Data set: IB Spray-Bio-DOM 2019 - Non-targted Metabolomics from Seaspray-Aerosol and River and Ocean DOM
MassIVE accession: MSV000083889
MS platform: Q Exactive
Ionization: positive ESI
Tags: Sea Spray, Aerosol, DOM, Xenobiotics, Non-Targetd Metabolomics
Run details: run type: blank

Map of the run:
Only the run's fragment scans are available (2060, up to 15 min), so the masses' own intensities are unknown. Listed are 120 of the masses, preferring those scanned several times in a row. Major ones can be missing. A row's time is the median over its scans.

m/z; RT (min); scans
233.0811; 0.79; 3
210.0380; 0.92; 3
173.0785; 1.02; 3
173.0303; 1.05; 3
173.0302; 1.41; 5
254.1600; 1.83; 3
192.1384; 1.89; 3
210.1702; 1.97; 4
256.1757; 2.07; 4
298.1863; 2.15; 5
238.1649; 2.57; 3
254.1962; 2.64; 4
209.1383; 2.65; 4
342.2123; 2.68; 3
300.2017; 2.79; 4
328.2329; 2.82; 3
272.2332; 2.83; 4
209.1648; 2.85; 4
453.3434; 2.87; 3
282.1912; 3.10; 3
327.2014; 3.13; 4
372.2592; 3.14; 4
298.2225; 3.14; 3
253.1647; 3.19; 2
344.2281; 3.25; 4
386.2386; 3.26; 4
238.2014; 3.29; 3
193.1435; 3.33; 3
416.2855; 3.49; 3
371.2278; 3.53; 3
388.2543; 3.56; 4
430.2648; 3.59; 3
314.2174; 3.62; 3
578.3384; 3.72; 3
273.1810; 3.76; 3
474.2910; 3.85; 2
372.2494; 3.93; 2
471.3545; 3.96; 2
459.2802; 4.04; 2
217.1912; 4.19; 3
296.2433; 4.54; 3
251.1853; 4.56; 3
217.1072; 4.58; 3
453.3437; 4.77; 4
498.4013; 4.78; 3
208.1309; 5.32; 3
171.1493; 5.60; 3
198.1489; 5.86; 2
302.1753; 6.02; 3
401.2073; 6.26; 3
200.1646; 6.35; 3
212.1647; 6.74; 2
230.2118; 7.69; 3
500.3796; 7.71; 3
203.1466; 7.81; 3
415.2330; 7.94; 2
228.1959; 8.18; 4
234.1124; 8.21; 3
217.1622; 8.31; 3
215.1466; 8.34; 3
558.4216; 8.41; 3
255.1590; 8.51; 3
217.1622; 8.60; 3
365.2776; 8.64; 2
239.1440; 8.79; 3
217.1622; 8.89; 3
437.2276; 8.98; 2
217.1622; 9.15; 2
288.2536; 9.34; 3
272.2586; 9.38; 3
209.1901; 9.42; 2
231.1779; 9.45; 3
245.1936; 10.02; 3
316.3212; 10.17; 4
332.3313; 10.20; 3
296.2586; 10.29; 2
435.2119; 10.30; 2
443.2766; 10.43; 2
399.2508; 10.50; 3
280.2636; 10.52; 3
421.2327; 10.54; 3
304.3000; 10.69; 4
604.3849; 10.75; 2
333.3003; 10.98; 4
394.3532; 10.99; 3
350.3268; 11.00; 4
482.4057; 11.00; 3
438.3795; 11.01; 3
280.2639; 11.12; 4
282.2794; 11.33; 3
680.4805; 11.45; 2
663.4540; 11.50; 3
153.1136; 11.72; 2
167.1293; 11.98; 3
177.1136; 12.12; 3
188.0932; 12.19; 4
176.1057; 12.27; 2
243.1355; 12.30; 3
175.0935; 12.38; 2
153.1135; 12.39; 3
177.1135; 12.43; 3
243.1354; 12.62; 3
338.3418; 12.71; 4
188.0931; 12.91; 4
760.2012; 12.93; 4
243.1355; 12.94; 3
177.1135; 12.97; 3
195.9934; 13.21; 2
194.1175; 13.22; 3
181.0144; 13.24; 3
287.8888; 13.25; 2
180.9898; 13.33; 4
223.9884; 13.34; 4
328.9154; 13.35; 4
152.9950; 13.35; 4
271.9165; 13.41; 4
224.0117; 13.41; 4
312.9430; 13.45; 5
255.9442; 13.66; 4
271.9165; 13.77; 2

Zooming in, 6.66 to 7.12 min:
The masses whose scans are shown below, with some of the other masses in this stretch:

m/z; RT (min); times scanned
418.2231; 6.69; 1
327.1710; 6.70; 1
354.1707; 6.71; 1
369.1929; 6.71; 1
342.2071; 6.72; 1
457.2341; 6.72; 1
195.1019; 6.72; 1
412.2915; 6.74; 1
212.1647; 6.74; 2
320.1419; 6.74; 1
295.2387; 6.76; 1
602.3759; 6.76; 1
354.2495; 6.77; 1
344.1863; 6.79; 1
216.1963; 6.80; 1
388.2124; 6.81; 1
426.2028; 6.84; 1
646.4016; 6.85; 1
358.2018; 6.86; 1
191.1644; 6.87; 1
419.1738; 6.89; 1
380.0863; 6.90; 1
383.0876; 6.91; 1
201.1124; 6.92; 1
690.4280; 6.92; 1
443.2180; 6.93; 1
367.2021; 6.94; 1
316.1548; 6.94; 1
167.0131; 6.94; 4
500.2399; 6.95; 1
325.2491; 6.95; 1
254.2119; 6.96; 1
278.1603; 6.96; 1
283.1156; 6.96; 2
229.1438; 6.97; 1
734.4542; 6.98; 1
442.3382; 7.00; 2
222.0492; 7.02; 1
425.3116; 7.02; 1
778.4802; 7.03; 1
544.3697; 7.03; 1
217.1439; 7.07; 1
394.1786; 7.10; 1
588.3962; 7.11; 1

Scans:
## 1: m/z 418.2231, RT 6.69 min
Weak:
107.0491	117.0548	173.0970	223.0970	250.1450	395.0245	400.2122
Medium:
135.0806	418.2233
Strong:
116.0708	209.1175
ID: Ion formula C23H32NO6+; adduct and structure open.
Assigned peaks:
  107.0491 C7H7O+
  116.0708 C5H10NO2+
  117.0548 C5H9O3+
  135.0806 C9H11O+
  173.0970 C12H13O+
  209.1175 C12H17O3+
  400.2122 C23H30NO5+ loss of H2O
  418.2233 precursor

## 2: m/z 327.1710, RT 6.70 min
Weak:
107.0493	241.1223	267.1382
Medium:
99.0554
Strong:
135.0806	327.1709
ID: C19H23N2O3+; most likely C19H22N2O3 as [M+H]+. No structure assigned. Likely class: Benzene and substituted derivatives.
Candidates for C19H22N2O3 [M+H]+, with the chance of each:
  CC(C)(c1ccc(O)cc1)c1ccc(OCC2CN=C(N)O2)cc1 (in silico): 0.20
  none of these: 0.80
Assigned peaks:
  99.0554 C4H7N2O+
  107.0493 C7H7O+
  135.0806 C9H11O+
  267.1382 C18H19O2+ loss of CH4N2O
  327.1709 precursor

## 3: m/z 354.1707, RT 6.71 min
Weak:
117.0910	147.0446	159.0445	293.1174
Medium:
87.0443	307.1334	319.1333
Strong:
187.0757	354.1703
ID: C16H29NNaO4S+; most likely C16H29NO4S as [M+Na]+. No structure assigned. Another ion of the same compound would help confirm this.
Assigned peaks:
  87.0443 C4H7O2+
  307.1334 C15H24NaO3S+ loss of CH5NO
  354.1703 precursor

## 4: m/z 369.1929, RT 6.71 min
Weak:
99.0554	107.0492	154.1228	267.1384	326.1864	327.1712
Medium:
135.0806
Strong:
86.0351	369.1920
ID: Small ions: 135.0806 C9H11O+, 99.0554 C4H7N2O+. Ranked ion formulas (unconfirmed): C20H25N4O3+ 0.39.

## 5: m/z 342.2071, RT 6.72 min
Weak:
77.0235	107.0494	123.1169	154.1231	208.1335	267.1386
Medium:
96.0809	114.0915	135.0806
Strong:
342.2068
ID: Ion formula C21H28NO3+; adduct and structure open.
Assigned peaks:
  96.0809 C6H10N+
  107.0494 C7H7O+
  114.0915 C6H12NO+
  135.0806 C9H11O+
  154.1231 C9H16NO+
  208.1335 C12H18NO2+
  267.1386 C18H19O2+ loss of C3H9NO
  342.2068 precursor

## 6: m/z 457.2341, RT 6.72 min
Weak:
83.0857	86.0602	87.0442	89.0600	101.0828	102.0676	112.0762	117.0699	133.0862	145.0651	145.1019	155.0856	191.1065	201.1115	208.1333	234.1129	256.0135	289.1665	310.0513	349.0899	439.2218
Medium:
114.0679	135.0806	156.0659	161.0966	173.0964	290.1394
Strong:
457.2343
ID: Ranked ion formulas (unconfirmed): C25H33N2O6+ 0.66. If right, neutral C25H32N2O6, [M+H]+. Assuming C25H33N2O6+: fragments: 439.2218 C25H31N2O5+, 290.1394 C16H20NO4+, 234.1129 C13H16NO3+, 208.1333 C12H18NO2+, 201.1115 C10H17O4+, 191.1065 C12H15O2+, 173.0964 C12H13O+, 161.0966 C11H13O+, 156.0659 C7H10NO3+, 155.0856 C12H11+, 145.1019 C11H13+, 145.0651 C10H9O+, 135.0806 C9H11O+, 117.0699 C9H9+, 112.0762 C6H10NO+, 87.0442 C4H7O2+, 86.0602 C4H8NO+, 83.0857 C6H11+.

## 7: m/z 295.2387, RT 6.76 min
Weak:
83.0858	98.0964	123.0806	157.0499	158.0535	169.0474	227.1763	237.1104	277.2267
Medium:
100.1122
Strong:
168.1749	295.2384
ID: Ion formula C17H31N2O2+; adduct and structure open.
Assigned peaks:
  100.1122 C6H14N+
  168.1749 C11H22N+
  295.2384 precursor

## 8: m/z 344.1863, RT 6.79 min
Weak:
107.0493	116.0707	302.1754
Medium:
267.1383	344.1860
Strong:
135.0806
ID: Ion formula C20H26NO4+; adduct and structure open.
Assigned peaks:
  107.0493 C7H7O+
  116.0707 C5H10NO2+
  135.0806 C9H11O+
  267.1383 C18H19O2+ loss of C2H7NO2
  344.1860 precursor

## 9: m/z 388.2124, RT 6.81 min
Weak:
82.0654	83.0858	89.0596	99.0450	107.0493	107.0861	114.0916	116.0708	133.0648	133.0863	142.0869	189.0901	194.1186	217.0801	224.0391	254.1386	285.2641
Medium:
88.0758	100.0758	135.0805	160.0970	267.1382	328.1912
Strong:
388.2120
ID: C22H30NO5+; most likely C22H29NO5 as [M+H]+. No structure assigned.
Assigned peaks:
  82.0654 C5H8N+
  88.0758 C4H10NO+
  100.0758 C5H10NO+
  107.0493 C7H7O+
  116.0708 C5H10NO2+
  135.0805 C9H11O+
  142.0869 C7H12NO2+
  160.0970 C7H14NO3+
  254.1386 C13H20NO4+
  267.1382 C18H19O2+
  328.1912 C20H26NO3+ loss of C2H4O2
  388.2120 precursor

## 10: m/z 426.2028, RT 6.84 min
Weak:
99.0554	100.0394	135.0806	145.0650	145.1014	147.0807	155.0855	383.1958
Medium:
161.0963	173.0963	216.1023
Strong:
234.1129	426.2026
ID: Ion formula C23H28N3O5+; adduct and structure open.
Assigned peaks:
  99.0554 C4H7N2O+
  100.0394 C4H6NO2+
  135.0806 C9H11O+
  147.0807 C10H11O+
  161.0963 C11H13O+
  173.0963 C12H13O+
  216.1023 C13H14NO2+
  234.1129 C13H16NO3+
  426.2026 precursor

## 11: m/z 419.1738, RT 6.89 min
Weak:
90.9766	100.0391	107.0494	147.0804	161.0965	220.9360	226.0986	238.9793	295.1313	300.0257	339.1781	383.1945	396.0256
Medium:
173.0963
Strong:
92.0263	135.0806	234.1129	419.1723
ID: Small ions: 135.0806 C9H11O+. Ranked ion formulas (unconfirmed): C21H28N2O5P+ 0.19.

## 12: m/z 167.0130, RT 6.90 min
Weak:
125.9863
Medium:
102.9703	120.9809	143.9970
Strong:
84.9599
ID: Reads as inorganic or metal-containing ion.

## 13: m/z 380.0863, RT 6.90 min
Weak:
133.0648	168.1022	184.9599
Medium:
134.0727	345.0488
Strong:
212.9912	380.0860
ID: Ion formula probably C18H23BrNO3+.
Assigned peaks:
  134.0727 C9H10O+•
  184.9599 C7H6BrO+
  212.9912 C9H10BrO+
  345.0488 C18H18BrO2+ loss of H2O + NH3
  380.0860 precursor

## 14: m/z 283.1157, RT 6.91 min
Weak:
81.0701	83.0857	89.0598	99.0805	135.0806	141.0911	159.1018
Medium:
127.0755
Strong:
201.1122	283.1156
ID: Ion formula probably C12H20NaO6+.
Candidates for C12H20O6 [M+Na]+, with the chance of each:
  COC1(C)CC(OC(C)=O)OC(C)C1OC(C)=O: 0.10
  2,2-bis(acetyloxymethyl)butyl acetate, CCC(COC(C)=O)(COC(C)=O)COC(C)=O: 0.07
  none of these: 0.83
Assigned peaks:
  99.0805 C6H11O+
  127.0755 C7H11O2+
  141.0911 C8H13O2+
  201.1122 C10H17O4+ loss of C2H3NaO2
  283.1156 precursor

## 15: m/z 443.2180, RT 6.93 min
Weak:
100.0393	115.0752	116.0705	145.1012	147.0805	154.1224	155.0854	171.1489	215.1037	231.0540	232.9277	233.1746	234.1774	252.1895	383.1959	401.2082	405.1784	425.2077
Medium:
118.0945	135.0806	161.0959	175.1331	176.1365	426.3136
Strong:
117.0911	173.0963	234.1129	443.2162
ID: Ion formula C24H31N2O6+; adduct and structure open.
Assigned peaks:
  100.0393 C4H6NO2+
  115.0752 C6H11O2+
  116.0705 C5H10NO2+
  117.0911 C6H13O2+
  135.0806 C9H11O+
  147.0805 C10H11O+
  154.1224 C9H16NO+
  161.0959 C11H13O+
  171.1489 C9H19N2O+
  173.0963 C12H13O+
  175.1331 C9H19O3+
  215.1037 C9H15N2O4+
  233.1746 C12H25O4+
  234.1129 C13H16NO3+
  383.1959 C22H27N2O4+ loss of C2H4O2
  401.2082 C22H29N2O5+ loss of C2H2O
  425.2077 C24H29N2O5+ loss of H2O
  443.2162 precursor

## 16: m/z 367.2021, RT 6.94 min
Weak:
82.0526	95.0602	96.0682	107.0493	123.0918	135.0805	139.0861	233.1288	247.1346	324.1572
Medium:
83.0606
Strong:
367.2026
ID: C22H27N2O3+; most likely C22H26N2O3 as [M+H]+. No structure assigned.
Candidates for C22H26N2O3 [M+H]+, with the chance of each:
  Cc1nccn1CC(O)COc1ccc(C(C)(C)c2ccc(O)cc2)cc1 (in silico): 0.25
  none of these: 0.75
Assigned peaks:
  83.0606 C4H7N2+
  107.0493 C7H7O+
  123.0918 C7H11N2+
  135.0805 C9H11O+
  139.0861 C7H11N2O+
  233.1288 C13H17N2O2+
  367.2026 precursor

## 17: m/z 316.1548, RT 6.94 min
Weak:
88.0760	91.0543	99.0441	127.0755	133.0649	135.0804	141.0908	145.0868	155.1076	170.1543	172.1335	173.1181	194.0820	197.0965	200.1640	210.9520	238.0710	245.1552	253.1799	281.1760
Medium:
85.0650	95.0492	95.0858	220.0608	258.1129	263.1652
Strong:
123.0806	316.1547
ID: Ion formula probably C18H22NO4+.
Assigned peaks:
  85.0650 C5H9O+
  88.0760 C4H10NO+
  91.0543 C7H7+
  95.0492 C6H7O+
  95.0858 C7H11+
  99.0441 C5H7O2+
  123.0806 C8H11O+
  127.0755 C7H11O2+
  133.0649 C9H9O+
  135.0804 C9H11O+
  141.0908 C8H13O2+
  145.0868 C7H13O3+
  155.1076 C9H15O2+
  173.1181 C9H17O3+
  194.0820 C10H12NO3+
  197.0965 C14H13O+
  220.0608 C11H10NO4+ loss of C7H12
  258.1129 C15H16NO3+ loss of C3H6O
  316.1547 precursor

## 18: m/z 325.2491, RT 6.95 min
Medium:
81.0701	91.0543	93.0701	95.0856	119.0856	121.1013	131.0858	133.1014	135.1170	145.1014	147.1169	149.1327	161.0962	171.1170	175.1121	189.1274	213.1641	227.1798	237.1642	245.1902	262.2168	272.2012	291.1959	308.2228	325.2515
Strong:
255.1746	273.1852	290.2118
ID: Mass differences fit NH3 to 308.2228, H2O + NH3 to 290.2118. Ranked ion formulas (unconfirmed): C18H33N2O3+ 0.51. If right, neutral C18H32N2O3, [M+H]+. Assuming C18H33N2O3+: assigned ions: 308.2228 C18H30NO3+, 290.2118 C18H28NO2+, 272.2012 C18H26NO+, 262.2168 C17H28NO+, 245.1902 C17H25O+, 227.1798 C17H23+, 213.1641 C16H21+, 175.1121 C12H15O+, 171.1170 C13H15+, 161.0962 C11H13O+, 149.1327 C11H17+, 147.1169 C11H15+, 145.1014 C11H13+, 135.1170 C10H15+, 133.1014 C10H13+, 131.0858 C10H11+, 121.1013 C9H13+, 119.0856 C9H11+, 95.0856 C7H11+, 93.0701 C7H9+, 91.0543 C7H7+, 81.0701 C6H9+.

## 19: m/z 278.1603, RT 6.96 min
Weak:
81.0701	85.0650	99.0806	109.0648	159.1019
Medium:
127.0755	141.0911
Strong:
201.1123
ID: C12H24NO6+; most likely C12H20O6 as [M+NH4]+. No structure assigned.
Assigned peaks:
  99.0806 C6H11O+
  127.0755 C7H11O2+
  141.0911 C8H13O2+
  159.1019 C8H15O3+
  201.1123 C10H17O4+ loss of C2H7NO2

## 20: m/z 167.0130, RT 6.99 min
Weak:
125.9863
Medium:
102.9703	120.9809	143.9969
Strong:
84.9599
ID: Reads as inorganic or metal-containing ion.

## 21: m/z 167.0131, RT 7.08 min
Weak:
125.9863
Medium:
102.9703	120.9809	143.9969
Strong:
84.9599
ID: Reads as inorganic or metal-containing ion.

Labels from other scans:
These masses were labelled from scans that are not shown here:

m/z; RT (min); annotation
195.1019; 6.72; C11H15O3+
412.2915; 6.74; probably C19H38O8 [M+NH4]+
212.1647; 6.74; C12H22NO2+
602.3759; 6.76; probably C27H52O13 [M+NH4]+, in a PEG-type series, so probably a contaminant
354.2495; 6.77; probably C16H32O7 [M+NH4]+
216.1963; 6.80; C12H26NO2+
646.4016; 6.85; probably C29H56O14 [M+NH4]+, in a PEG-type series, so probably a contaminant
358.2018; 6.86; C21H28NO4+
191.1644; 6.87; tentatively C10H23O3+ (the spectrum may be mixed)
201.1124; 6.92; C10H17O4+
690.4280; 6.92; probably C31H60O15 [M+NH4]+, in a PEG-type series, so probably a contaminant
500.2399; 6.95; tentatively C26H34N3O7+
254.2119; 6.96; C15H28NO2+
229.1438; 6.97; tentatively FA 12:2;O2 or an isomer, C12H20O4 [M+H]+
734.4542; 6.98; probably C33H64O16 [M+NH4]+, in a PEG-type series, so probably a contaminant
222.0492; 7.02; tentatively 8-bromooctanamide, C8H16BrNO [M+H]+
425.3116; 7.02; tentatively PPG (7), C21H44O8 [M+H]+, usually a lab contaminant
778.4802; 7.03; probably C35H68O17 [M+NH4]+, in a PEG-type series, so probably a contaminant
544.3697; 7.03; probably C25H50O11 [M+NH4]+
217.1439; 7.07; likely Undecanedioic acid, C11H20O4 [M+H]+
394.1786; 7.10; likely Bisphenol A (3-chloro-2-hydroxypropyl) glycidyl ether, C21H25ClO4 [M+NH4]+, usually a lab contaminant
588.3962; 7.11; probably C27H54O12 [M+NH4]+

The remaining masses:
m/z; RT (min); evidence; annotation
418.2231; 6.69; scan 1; C23H32NO6+
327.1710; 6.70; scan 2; probably C19H22N2O3 [M+H]+
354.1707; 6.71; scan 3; probably C16H29NO4S [M+Na]+
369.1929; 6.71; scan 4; unlabelled
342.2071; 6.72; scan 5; C21H28NO3+
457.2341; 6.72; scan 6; unlabelled
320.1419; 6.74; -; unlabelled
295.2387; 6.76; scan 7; C17H31N2O2+
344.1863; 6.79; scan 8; C20H26NO4+
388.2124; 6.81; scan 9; probably C22H29NO5 [M+H]+
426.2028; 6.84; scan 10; C23H28N3O5+
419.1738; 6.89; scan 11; unlabelled
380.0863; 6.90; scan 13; tentatively C18H23BrNO3+
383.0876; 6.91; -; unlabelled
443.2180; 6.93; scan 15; C24H31N2O6+
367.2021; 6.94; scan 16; probably C22H26N2O3 [M+H]+
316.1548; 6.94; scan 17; tentatively C18H22NO4+
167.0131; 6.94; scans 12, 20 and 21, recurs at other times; probably an inorganic or metal-containing ion (perhaps background, or a peak's tail)
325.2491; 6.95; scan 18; unlabelled
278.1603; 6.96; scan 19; probably C12H20O6 [M+NH4]+
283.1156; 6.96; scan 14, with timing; probably [M+Na]+ of the molecule that gives 278.1603 (C12H20O6)
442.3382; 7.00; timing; probably [M+NH4]+ of the molecule that gives 425.3116 (tentatively PPG (7)), usually a lab contaminant

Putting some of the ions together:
- At 6.96 min, 2 masses probably come from one molecule, C12H20O6: 278.1603 [M+NH4]+ and 283.1156 [M+Na]+.
- At 7.02 min, 2 masses probably come from one molecule, tentatively PPG (7) (C21H44O8), usually a lab contaminant: 425.3116 [M+H]+ and 442.3382 [M+NH4]+.